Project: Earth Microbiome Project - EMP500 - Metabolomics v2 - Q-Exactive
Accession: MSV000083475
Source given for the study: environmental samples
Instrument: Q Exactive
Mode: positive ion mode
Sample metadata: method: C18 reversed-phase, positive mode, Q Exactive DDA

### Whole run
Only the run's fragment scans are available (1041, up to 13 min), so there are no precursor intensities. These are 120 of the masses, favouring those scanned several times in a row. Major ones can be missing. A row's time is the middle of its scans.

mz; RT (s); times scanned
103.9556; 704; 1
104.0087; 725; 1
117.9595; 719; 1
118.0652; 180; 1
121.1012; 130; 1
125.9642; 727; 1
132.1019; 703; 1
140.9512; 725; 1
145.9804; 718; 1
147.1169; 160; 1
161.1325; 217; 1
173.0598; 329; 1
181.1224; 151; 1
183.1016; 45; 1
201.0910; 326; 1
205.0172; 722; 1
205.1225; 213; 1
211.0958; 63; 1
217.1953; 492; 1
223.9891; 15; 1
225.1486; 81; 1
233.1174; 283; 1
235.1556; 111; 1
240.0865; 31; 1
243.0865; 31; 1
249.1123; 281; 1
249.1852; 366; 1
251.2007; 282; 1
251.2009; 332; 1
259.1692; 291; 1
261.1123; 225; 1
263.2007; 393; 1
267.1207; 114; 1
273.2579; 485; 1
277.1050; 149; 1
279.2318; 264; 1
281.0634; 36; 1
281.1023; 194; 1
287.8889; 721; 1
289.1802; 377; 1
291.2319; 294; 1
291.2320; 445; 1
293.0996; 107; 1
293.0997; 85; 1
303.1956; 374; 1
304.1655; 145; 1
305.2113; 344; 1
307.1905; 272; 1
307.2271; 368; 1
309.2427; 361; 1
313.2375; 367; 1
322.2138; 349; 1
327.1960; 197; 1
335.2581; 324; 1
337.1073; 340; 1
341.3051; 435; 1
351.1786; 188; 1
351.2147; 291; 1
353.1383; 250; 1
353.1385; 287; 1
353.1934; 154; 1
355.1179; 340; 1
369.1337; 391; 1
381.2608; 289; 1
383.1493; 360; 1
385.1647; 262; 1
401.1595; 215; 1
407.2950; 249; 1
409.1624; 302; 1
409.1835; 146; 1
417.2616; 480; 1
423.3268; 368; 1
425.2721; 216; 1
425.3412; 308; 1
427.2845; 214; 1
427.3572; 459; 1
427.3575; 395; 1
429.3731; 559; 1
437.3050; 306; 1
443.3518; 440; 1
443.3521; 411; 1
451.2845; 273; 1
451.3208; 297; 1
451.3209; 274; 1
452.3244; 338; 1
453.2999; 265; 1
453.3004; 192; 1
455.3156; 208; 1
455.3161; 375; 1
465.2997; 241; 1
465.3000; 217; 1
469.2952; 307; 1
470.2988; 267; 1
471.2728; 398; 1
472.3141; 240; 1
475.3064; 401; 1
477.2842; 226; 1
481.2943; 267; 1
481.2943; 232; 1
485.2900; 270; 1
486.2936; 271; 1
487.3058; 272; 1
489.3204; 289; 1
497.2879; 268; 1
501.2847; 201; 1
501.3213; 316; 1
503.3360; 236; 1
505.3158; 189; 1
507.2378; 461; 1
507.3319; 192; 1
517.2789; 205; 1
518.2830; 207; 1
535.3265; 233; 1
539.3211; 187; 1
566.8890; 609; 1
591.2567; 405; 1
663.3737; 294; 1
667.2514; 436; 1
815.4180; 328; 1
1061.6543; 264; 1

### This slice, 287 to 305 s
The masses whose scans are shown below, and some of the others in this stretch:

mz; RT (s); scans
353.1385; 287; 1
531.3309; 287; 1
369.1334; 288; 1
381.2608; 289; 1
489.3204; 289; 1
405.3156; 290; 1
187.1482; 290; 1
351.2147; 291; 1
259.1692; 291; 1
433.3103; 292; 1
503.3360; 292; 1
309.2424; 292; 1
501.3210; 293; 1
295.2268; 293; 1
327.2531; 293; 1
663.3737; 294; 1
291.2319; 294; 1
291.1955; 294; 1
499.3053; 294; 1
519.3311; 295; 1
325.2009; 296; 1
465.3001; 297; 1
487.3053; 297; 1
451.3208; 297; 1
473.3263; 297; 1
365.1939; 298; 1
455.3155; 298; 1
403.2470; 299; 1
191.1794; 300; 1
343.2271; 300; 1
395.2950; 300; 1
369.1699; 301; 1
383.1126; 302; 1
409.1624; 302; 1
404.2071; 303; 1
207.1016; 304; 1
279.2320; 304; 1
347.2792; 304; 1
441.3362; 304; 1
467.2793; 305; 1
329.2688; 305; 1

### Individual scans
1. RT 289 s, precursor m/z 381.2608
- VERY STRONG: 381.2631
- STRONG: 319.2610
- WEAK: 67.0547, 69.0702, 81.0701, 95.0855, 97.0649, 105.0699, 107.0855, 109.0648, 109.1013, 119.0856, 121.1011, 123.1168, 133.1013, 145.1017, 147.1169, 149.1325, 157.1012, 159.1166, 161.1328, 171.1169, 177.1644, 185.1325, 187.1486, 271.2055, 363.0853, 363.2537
Small ions: 149.1325 C11H17+, 123.1168 C9H15+, 119.0856 C9H11+, 109.1013 C8H13+, 109.0648 C7H9O+, 107.0855 C8H11+, 105.0699 C8H9+, 97.0649 C6H9O+, 95.0855 C7H11+, 81.0701 C6H9+, 69.0702 C5H9+, 67.0547 C5H7+. Tentative formulas, best first: C20H38NaO5+, score 0.15.

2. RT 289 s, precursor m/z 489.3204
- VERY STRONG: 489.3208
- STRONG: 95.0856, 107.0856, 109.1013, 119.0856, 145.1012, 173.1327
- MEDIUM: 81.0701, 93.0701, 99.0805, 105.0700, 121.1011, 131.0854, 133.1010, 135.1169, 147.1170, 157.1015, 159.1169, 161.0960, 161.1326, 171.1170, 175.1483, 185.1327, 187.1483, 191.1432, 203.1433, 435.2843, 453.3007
Best ion formula, uncertain: C29H45O6+. A better scan would help confirm this.
Peak assignments:
  489.3208 C29H45O6+ precursor
  453.3007 C29H41O4+ loss of 2 H2O
  203.1433 C14H19O+
  191.1432 C13H19O+
  187.1483 C14H19+
  185.1327 C14H17+
  175.1483 C13H19+
  161.0960 C11H13O+
  119.0856 C9H11+
  109.1013 C8H13+
  107.0856 C8H11+
  105.0700 C8H9+
  99.0805 C6H11O+
  95.0856 C7H11+
  93.0701 C7H9+
  81.0701 C6H9+

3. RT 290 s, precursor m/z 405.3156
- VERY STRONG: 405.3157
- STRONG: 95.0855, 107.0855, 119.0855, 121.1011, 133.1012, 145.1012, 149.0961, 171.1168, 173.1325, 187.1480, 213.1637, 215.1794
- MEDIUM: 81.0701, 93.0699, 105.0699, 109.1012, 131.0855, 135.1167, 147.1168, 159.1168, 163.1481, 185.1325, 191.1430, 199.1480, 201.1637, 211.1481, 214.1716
Best ion formula, uncertain: C29H41O+.
Peak assignments:
  405.3157 C29H41O+ precursor
  215.1794 C16H23+
  214.1716 C16H22+•
  213.1637 C16H21+
  211.1481 C16H19+
  201.1637 C15H21+
  199.1480 C15H19+
  191.1430 C13H19O+
  187.1480 C14H19+
  185.1325 C14H17+
  163.1481 C12H19+
  149.0961 C10H13O+
  119.0855 C9H11+
  109.1012 C8H13+
  107.0855 C8H11+
  105.0699 C8H9+
  95.0855 C7H11+
  93.0699 C7H9+
  81.0701 C6H9+

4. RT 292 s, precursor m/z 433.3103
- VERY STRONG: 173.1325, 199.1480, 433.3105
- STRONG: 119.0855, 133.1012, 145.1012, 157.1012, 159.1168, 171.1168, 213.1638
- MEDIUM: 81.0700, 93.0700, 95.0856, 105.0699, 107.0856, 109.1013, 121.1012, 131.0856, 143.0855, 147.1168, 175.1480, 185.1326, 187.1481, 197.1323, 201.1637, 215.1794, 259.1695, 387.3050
Composition C30H41O2+; not identified further.
Peak assignments:
  433.3105 C30H41O2+ precursor
  387.3050 C29H39+ loss of CH2O2
  259.1695 C17H23O2+
  215.1794 C16H23+
  213.1638 C16H21+
  201.1637 C15H21+
  199.1480 C15H19+
  197.1323 C15H17+
  187.1481 C14H19+
  185.1326 C14H17+
  175.1480 C13H19+
  143.0855 C11H11+
  119.0855 C9H11+
  109.1013 C8H13+
  107.0856 C8H11+
  105.0699 C8H9+
  95.0856 C7H11+
  93.0700 C7H9+
  81.0700 C6H9+

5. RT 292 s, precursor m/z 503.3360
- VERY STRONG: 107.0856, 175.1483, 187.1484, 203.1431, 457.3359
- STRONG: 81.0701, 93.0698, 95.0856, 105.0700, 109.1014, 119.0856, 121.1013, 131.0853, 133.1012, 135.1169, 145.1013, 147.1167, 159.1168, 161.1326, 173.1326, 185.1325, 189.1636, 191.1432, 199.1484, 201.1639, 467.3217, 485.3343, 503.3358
C30H47O6+; most likely C30H46O6 as [M+H]+. No structure assigned.
Peak assignments:
  503.3358 C30H47O6+ precursor
  203.1431 C14H19O+
  201.1639 C15H21+
  199.1484 C15H19+
  191.1432 C13H19O+
  189.1636 C14H21+
  187.1484 C14H19+
  185.1325 C14H17+
  175.1483 C13H19+
  119.0856 C9H11+
  109.1014 C8H13+
  107.0856 C8H11+
  105.0700 C8H9+
  95.0856 C7H11+
  93.0698 C7H9+
  81.0701 C6H9+

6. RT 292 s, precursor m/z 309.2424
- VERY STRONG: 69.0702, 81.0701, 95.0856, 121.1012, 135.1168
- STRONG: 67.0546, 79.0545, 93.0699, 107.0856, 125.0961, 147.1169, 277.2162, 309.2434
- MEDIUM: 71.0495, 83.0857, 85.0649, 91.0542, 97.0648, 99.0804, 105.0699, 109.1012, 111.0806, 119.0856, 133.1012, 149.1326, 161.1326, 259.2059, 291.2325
Tentatively the lipid FA 18:3;O methyl ester (C19H32O3, [M+H]+).
Peak assignments:
  309.2434 C19H33O3+ precursor
  291.2325 C19H31O2+ loss of H2O
  277.2162 C18H29O2+ loss of CH4O
  259.2059 C18H27O+
  149.1326 C11H17+
  125.0961 C8H13O+
  119.0856 C9H11+
  111.0806 C7H11O+
  109.1012 C8H13+
  107.0856 C8H11+
  105.0699 C8H9+
  99.0804 C6H11O+
  97.0648 C6H9O+
  95.0856 C7H11+
  93.0699 C7H9+
  91.0542 C7H7+
  85.0649 C5H9O+
  83.0857 C6H11+
  81.0701 C6H9+
  79.0545 C6H7+
  71.0495 C4H7O+
  69.0702 C5H9+
  67.0546 C5H7+

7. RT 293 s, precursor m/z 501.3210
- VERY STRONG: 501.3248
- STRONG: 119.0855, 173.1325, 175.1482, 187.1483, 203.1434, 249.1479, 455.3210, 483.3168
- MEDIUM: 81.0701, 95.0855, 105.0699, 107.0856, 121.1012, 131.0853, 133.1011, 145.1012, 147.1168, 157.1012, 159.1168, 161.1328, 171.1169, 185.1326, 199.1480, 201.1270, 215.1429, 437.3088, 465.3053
Small ions: 119.0855 C9H11+, 107.0856 C8H11+, 105.0699 C8H9+, 95.0855 C7H11+, 81.0701 C6H9+.

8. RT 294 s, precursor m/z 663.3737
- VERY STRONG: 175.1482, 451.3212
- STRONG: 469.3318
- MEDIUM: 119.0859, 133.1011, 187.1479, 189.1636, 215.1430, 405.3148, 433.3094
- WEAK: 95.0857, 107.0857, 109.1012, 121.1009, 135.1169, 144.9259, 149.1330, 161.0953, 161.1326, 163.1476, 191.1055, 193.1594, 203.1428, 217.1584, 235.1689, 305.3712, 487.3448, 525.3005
C36H55O11+; most likely C36H54O11 as [M+H]+. No structure assigned.
Peak assignments:
  469.3318 C30H45O4+
  451.3212 C30H43O3+
  433.3094 C30H41O2+
  405.3148 C29H41O+
  235.1689 C15H23O2+
  217.1584 C15H21O+
  215.1430 C15H19O+
  203.1428 C14H19O+
  193.1594 C13H21O+
  189.1636 C14H21+
  187.1479 C14H19+
  175.1482 C13H19+
  163.1476 C12H19+
  161.0953 C11H13O+
  149.1330 C11H17+
  119.0859 C9H11+
  109.1012 C8H13+
  107.0857 C8H11+
  95.0857 C7H11+
Possible structures for C36H54O11 [M+H]+ (probability):
  CC1(C(=O)O)CCC2(C)CCC3(C)C(=CC(=O)C4C5(C)CCC(OC6OC(C(=O)O)C(O)C(O)C6O)C(C)(CO)C5CCC43C)C2C1 (in silico) (0.16)
  none of these (0.84)

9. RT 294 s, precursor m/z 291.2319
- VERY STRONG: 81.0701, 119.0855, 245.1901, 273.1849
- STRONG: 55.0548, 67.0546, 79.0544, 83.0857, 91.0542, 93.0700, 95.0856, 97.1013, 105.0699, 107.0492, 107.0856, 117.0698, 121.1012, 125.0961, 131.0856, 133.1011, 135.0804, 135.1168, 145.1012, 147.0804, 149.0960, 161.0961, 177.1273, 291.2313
Appears at about the same time as scan 6, and together they fit one molecule, C19H32O3, as [M+H]+ there and [M+H-H2O]+ here. That would make the ion C19H31O2+.
Peak assignments:
  291.2313 C19H31O2+ precursor
  245.1901 C17H25O+ loss of C2H6O
  177.1273 C12H17O+
  161.0961 C11H13O+
  149.0960 C10H13O+
  147.0804 C10H11O+
  135.0804 C9H11O+
  125.0961 C8H13O+
  119.0855 C9H11+
  117.0698 C9H9+
  107.0856 C8H11+
  107.0492 C7H7O+
  105.0699 C8H9+
  97.1013 C7H13+
  95.0856 C7H11+
  93.0700 C7H9+
  91.0542 C7H7+
  83.0857 C6H11+
  81.0701 C6H9+
  79.0544 C6H7+
  67.0546 C5H7+
  55.0548 C4H7+

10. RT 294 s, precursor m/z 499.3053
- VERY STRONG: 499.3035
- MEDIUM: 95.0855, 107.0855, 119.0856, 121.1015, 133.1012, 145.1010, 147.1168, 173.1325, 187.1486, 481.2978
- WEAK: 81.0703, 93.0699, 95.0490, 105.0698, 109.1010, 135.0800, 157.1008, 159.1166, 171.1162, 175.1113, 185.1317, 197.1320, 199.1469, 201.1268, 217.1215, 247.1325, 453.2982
Composition C30H43O6+; not identified further.
Peak assignments:
  499.3035 C30H43O6+ precursor
  247.1325 C15H19O3+
  217.1215 C14H17O2+
  201.1268 C14H17O+
  197.1320 C15H17+
  187.1486 C14H19+
  185.1317 C14H17+
  175.1113 C12H15O+
  135.0800 C9H11O+
  119.0856 C9H11+
  109.1010 C8H13+
  107.0855 C8H11+
  105.0698 C8H9+
  95.0855 C7H11+
  95.0490 C6H7O+
  93.0699 C7H9+
  81.0703 C6H9+

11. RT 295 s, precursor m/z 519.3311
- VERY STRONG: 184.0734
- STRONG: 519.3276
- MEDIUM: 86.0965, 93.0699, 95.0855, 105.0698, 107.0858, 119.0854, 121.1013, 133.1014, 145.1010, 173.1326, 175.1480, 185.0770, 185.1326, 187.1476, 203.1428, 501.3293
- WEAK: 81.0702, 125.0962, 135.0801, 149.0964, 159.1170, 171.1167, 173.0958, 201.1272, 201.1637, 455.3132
Small ions: 173.0958 C12H13O+, 149.0964 C10H13O+, 135.0801 C9H11O+, 125.0962 C8H13O+, 119.0854 C9H11+, 107.0858 C8H11+, 105.0698 C8H9+, 95.0855 C7H11+, 93.0699 C7H9+, 86.0965 C5H12N+, 81.0702 C6H9+.

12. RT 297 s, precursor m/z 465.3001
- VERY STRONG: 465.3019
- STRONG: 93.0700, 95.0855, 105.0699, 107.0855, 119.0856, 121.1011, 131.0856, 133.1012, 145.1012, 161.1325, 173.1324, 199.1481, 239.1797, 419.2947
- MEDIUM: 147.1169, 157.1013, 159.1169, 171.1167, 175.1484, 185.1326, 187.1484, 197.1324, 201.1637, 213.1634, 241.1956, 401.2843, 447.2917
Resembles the [M+H]+ spectrum of Dysolenticin B (CC(C)=CC1C=C(C2CCC3(C)C4=CCC5C(C)(C)C(=O)CCC5(C)C4CCC23C)C(=O)O1, m/z 451.3207); the precursor differs by +O -H2. (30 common, 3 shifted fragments) So [M+H]+ of C30H40O4. Treat the relationship as a lead only.
Peak assignments:
  465.3019 C30H41O4+ precursor
  419.2947 C29H39O2+ loss of CH2O2
  401.2843 C29H37O+ loss of CH2O2 + H2O
  241.1956 C18H25+
  239.1797 C18H23+
  213.1634 C16H21+
  201.1637 C15H21+
  199.1481 C15H19+
  197.1324 C15H17+
  187.1484 C14H19+
  185.1326 C14H17+
  175.1484 C13H19+
  119.0856 C9H11+
  107.0855 C8H11+

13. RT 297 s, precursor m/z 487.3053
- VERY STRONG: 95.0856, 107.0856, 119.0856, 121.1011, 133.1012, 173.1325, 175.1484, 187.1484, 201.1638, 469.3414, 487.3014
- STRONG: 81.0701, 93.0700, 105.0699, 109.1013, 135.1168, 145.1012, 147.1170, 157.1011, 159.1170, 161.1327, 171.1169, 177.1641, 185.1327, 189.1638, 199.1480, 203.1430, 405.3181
Small ions: 119.0856 C9H11+, 109.1013 C8H13+, 107.0856 C8H11+, 105.0699 C8H9+, 95.0856 C7H11+, 93.0700 C7H9+, 81.0701 C6H9+.

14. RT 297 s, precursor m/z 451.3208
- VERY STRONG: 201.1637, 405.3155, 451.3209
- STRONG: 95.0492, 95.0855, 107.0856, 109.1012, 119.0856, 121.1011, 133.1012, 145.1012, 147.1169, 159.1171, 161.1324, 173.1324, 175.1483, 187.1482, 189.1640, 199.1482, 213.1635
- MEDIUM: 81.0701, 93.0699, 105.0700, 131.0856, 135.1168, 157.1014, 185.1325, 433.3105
Composition C30H43O3+; not identified further. Likely class: Prenol lipids.
Peak assignments:
  451.3209 C30H43O3+ precursor
  433.3105 C30H41O2+ loss of H2O
  405.3155 C29H41O+ loss of CH2O2
  213.1635 C16H21+
  201.1637 C15H21+
  199.1482 C15H19+
  189.1640 C14H21+
  187.1482 C14H19+
  185.1325 C14H17+
  175.1483 C13H19+
  119.0856 C9H11+
  109.1012 C8H13+
  107.0856 C8H11+
  105.0700 C8H9+
  95.0855 C7H11+
  95.0492 C6H7O+
  93.0699 C7H9+
  81.0701 C6H9+

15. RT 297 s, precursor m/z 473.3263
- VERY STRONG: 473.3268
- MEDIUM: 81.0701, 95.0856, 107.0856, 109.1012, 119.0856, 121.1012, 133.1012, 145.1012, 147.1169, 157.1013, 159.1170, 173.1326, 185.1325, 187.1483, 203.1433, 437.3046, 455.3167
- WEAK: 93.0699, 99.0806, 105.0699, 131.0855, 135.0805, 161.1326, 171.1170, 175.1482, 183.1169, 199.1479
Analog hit: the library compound | CC1CC(C(O)C(C)(C)O)OC2CC3(C)C4(C)CCC5C(C)(C)C(=O)CCC5(C)C4CCC3(O)C12O | [M+H-H2O]+ | delta -16.0313 | -CH4. 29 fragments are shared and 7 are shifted. Ion formula C29H45O5+. Treat the relationship as a lead only.
Peak assignments:
  473.3268 C29H45O5+ precursor
  455.3167 C29H43O4+ loss of H2O
  437.3046 C29H41O3+ loss of 2 H2O
  203.1433 C14H19O+
  199.1479 C15H19+
  187.1483 C14H19+
  185.1325 C14H17+
  183.1169 C14H15+
  135.0805 C9H11O+
  119.0856 C9H11+
  109.1012 C8H13+
  107.0856 C8H11+
  105.0699 C8H9+
  95.0856 C7H11+
  93.0699 C7H9+
  81.0701 C6H9+

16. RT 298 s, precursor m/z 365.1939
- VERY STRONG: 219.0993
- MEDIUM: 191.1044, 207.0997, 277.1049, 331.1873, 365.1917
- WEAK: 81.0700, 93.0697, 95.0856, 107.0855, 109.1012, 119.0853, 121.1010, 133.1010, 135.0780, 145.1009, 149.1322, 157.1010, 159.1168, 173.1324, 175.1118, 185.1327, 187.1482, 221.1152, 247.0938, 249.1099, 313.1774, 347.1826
Best ion formula, uncertain: C18H30NaO6+.
Peak assignments:
  365.1917 C18H30NaO6+ precursor
  347.1826 C18H28NaO5+ loss of H2O
  277.1049 C13H18NaO5+ loss of C5H12O
  249.1099 C12H18NaO4+
  247.0938 C12H16NaO4+
  219.0993 C11H16NaO3+
  207.0997 C10H16NaO3+
  191.1044 C10H16NaO2+
  175.1118 C12H15O+
  149.1322 C11H17+
  135.0780 C7H12NaO+
  119.0853 C9H11+
  109.1012 C8H13+
  107.0855 C8H11+
  95.0856 C7H11+
  81.0700 C6H9+

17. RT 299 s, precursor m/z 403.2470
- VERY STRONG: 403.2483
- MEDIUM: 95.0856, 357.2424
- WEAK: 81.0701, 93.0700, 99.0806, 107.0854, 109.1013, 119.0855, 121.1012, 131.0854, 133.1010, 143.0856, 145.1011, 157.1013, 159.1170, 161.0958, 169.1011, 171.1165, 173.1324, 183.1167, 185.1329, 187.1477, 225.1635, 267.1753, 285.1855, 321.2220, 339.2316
Best ion formula, uncertain: C24H35O5+.
Peak assignments:
  403.2483 C24H35O5+ precursor
  357.2424 C23H33O3+ loss of CH2O2
  339.2316 C23H31O2+ loss of CH2O2 + H2O
  321.2220 C23H29O+
  285.1855 C19H25O2+
  267.1753 C19H23O+
  225.1635 C17H21+
  187.1477 C14H19+
  185.1329 C14H17+
  183.1167 C14H15+
  169.1011 C13H13+
  161.0958 C11H13O+
  143.0856 C11H11+
  119.0855 C9H11+
  109.1013 C8H13+
  107.0854 C8H11+
  99.0806 C6H11O+
  95.0856 C7H11+
  93.0700 C7H9+
  81.0701 C6H9+

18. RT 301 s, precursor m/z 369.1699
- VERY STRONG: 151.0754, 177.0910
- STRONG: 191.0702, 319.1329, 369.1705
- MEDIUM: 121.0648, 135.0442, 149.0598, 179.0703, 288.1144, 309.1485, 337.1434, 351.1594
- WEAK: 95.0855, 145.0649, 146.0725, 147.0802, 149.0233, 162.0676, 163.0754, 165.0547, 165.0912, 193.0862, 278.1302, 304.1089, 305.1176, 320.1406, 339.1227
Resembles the [M+H-H2O]+ spectrum of arctigenin (COc1cc(CC2C(=O)OCC2Cc2ccc(OC)c(OC)c2)ccc1O, m/z 355.1540); the precursor differs by +CH2. 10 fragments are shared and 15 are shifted. Ion formula C22H25O5+. Likely change: one more CH2 (methylated form or homolog). The formula is firmer than the structure.
Peak assignments:
  369.1705 C22H25O5+ precursor
  351.1594 C22H23O4+ loss of H2O
  337.1434 C21H21O4+ loss of CH4O
  319.1329 C21H19O3+
  309.1485 C20H21O3+ loss of C2H4O2
  305.1176 C20H17O3+
  288.1144 C20H16O2+•
  193.0862 C11H13O3+
  191.0702 C11H11O3+
  179.0703 C10H11O3+
  177.0910 C11H13O2+
  165.0912 C10H13O2+
  165.0547 C9H9O3+
  163.0754 C10H11O2+
  151.0754 C9H11O2+
  149.0598 C9H9O2+
  147.0802 C10H11O+
  145.0649 C10H9O+
  121.0648 C8H9O+

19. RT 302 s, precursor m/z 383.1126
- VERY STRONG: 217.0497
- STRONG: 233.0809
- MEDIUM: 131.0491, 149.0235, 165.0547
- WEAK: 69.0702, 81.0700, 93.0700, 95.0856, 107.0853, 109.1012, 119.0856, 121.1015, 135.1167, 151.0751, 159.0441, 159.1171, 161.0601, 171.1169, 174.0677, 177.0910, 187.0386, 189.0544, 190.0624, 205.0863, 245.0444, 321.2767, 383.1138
Best ion formula, uncertain: C21H19O7+.
Peak assignments:
  383.1138 C21H19O7+ precursor
  233.0809 C13H13O4+
  217.0497 C12H9O4+
  189.0544 C11H9O3+
  187.0386 C11H7O3+
  177.0910 C11H13O2+
  165.0547 C9H9O3+
  161.0601 C10H9O2+
  159.0441 C10H7O2+
  149.0235 C8H5O3+
  131.0491 C9H7O+
  95.0856 C7H11+

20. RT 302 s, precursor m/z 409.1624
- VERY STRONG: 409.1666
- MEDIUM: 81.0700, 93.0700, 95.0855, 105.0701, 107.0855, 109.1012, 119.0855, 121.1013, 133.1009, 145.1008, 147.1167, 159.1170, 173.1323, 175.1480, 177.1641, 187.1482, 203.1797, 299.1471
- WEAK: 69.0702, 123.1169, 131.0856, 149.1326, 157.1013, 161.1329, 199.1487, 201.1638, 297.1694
[M+Na]+ of C22H26O6; best candidate, uncertain: Arctigenin methyl ether, COc1ccc(CC2COC(=O)C2Cc2ccc(OC)c(OC)c2)cc1OC. This ion alone may not settle the call.
Peak assignments:
  409.1666 C22H26NaO6+ precursor
  203.1797 C15H23+
  201.1638 C15H21+
  199.1487 C15H19+
  187.1482 C14H19+
  177.1641 C13H21+
  175.1480 C13H19+
  149.1326 C11H17+
  123.1169 C9H15+
  119.0855 C9H11+
  109.1012 C8H13+
  107.0855 C8H11+
  105.0701 C8H9+
  95.0855 C7H11+
  93.0700 C7H9+
  81.0700 C6H9+
  69.0702 C5H9+

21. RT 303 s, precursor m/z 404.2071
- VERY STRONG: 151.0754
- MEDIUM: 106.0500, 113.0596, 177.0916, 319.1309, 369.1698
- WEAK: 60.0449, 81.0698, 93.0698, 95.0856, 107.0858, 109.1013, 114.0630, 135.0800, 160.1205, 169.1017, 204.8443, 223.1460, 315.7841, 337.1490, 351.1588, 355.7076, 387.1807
Comes out with scan 20, and the two masses fit one molecule, C22H26O6, as [M+Na]+ there and [M+NH4]+ here. [M+NH4]+ of C22H26O6; best candidate, uncertain: Arctigenin methyl ether, COc1ccc(CC2COC(=O)C2Cc2ccc(OC)c(OC)c2)cc1OC.
Peak assignments:
  387.1807 C22H27O6+ loss of NH3
  369.1698 C22H25O5+ loss of H2O + NH3
  351.1588 C22H23O4+ loss of 2 H2O + NH3
  177.0916 C11H13O2+
  169.1017 C13H13+
  151.0754 C9H11O2+
  135.0800 C9H11O+
  113.0596 C6H9O2+
  109.1013 C8H13+
  107.0858 C8H11+
  95.0856 C7H11+
  93.0698 C7H9+
  81.0698 C6H9+
Possible structures for C22H26O6 [M+NH4]+ (probability):
  Arctigenin methyl ether, COc1ccc(CC2COC(=O)C2Cc2ccc(OC)c(OC)c2)cc1OC (0.58)
  CCOc1cc(CC2C(=O)OCC2Cc2ccc(OC)c(OC)c2)ccc1O (0.05)
  none of these (0.37)

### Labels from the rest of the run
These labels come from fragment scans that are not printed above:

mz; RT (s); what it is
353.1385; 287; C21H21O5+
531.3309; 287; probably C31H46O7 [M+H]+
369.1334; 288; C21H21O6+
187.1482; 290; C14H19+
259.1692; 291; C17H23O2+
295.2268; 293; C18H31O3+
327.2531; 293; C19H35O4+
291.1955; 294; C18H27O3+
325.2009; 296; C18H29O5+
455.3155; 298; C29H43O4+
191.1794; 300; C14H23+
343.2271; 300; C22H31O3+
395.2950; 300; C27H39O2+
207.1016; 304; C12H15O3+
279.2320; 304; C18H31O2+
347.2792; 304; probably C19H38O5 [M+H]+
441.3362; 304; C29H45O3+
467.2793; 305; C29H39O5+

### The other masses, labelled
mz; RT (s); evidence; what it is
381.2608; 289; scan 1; unassigned
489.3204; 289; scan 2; tentatively C29H45O6+
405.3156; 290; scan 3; tentatively C29H41O+
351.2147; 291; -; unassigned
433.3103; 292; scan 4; C30H41O2+
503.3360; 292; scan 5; probably C30H46O6 [M+H]+
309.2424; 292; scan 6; tentatively FA 18:3;O methyl ester, C19H32O3 [M+H]+
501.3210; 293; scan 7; unassigned
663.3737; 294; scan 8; probably C36H54O11 [M+H]+
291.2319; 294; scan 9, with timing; probably [M+H-H2O]+ of the molecule that gives 309.2424 (tentatively FA 18:3;O methyl ester)
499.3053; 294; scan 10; C30H43O6+
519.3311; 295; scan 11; unassigned
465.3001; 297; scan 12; probably C30H40O4 [M+H]+
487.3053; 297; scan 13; unassigned
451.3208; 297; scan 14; C30H43O3+
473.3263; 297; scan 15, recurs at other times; C29H45O5+ (perhaps background, or a peak's tail)
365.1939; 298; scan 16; tentatively C18H30NaO6+
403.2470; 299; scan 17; tentatively C24H35O5+
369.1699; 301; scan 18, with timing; probably [M+H-H2O]+ of the molecule that gives 404.2071 (tentatively Arctigenin methyl ether)
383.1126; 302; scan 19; tentatively C21H19O7+
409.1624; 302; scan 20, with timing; probably [M+Na]+ of the molecule that gives 404.2071 (tentatively Arctigenin methyl ether)
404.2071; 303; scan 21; tentatively Arctigenin methyl ether, C22H26O6 [M+NH4]+
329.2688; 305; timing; probably [M+H-H2O]+ of the molecule that gives 347.2792 (C19H38O5)

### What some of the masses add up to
- At 292 s, 2 masses probably come from one molecule, tentatively FA 18:3;O methyl ester (C19H32O3): 309.2424 [M+H]+ and 291.2319 [M+H-H2O]+.
- At 303 s, 3 masses probably come from one molecule, tentatively Arctigenin methyl ether (C22H26O6): 404.2071 [M+NH4]+, 409.1624 [M+Na]+ and 369.1699 [M+H-H2O]+.
- At 304 s, 2 masses probably come from one molecule, C19H38O5: 347.2792 [M+H]+ and 329.2688 [M+H-H2O]+.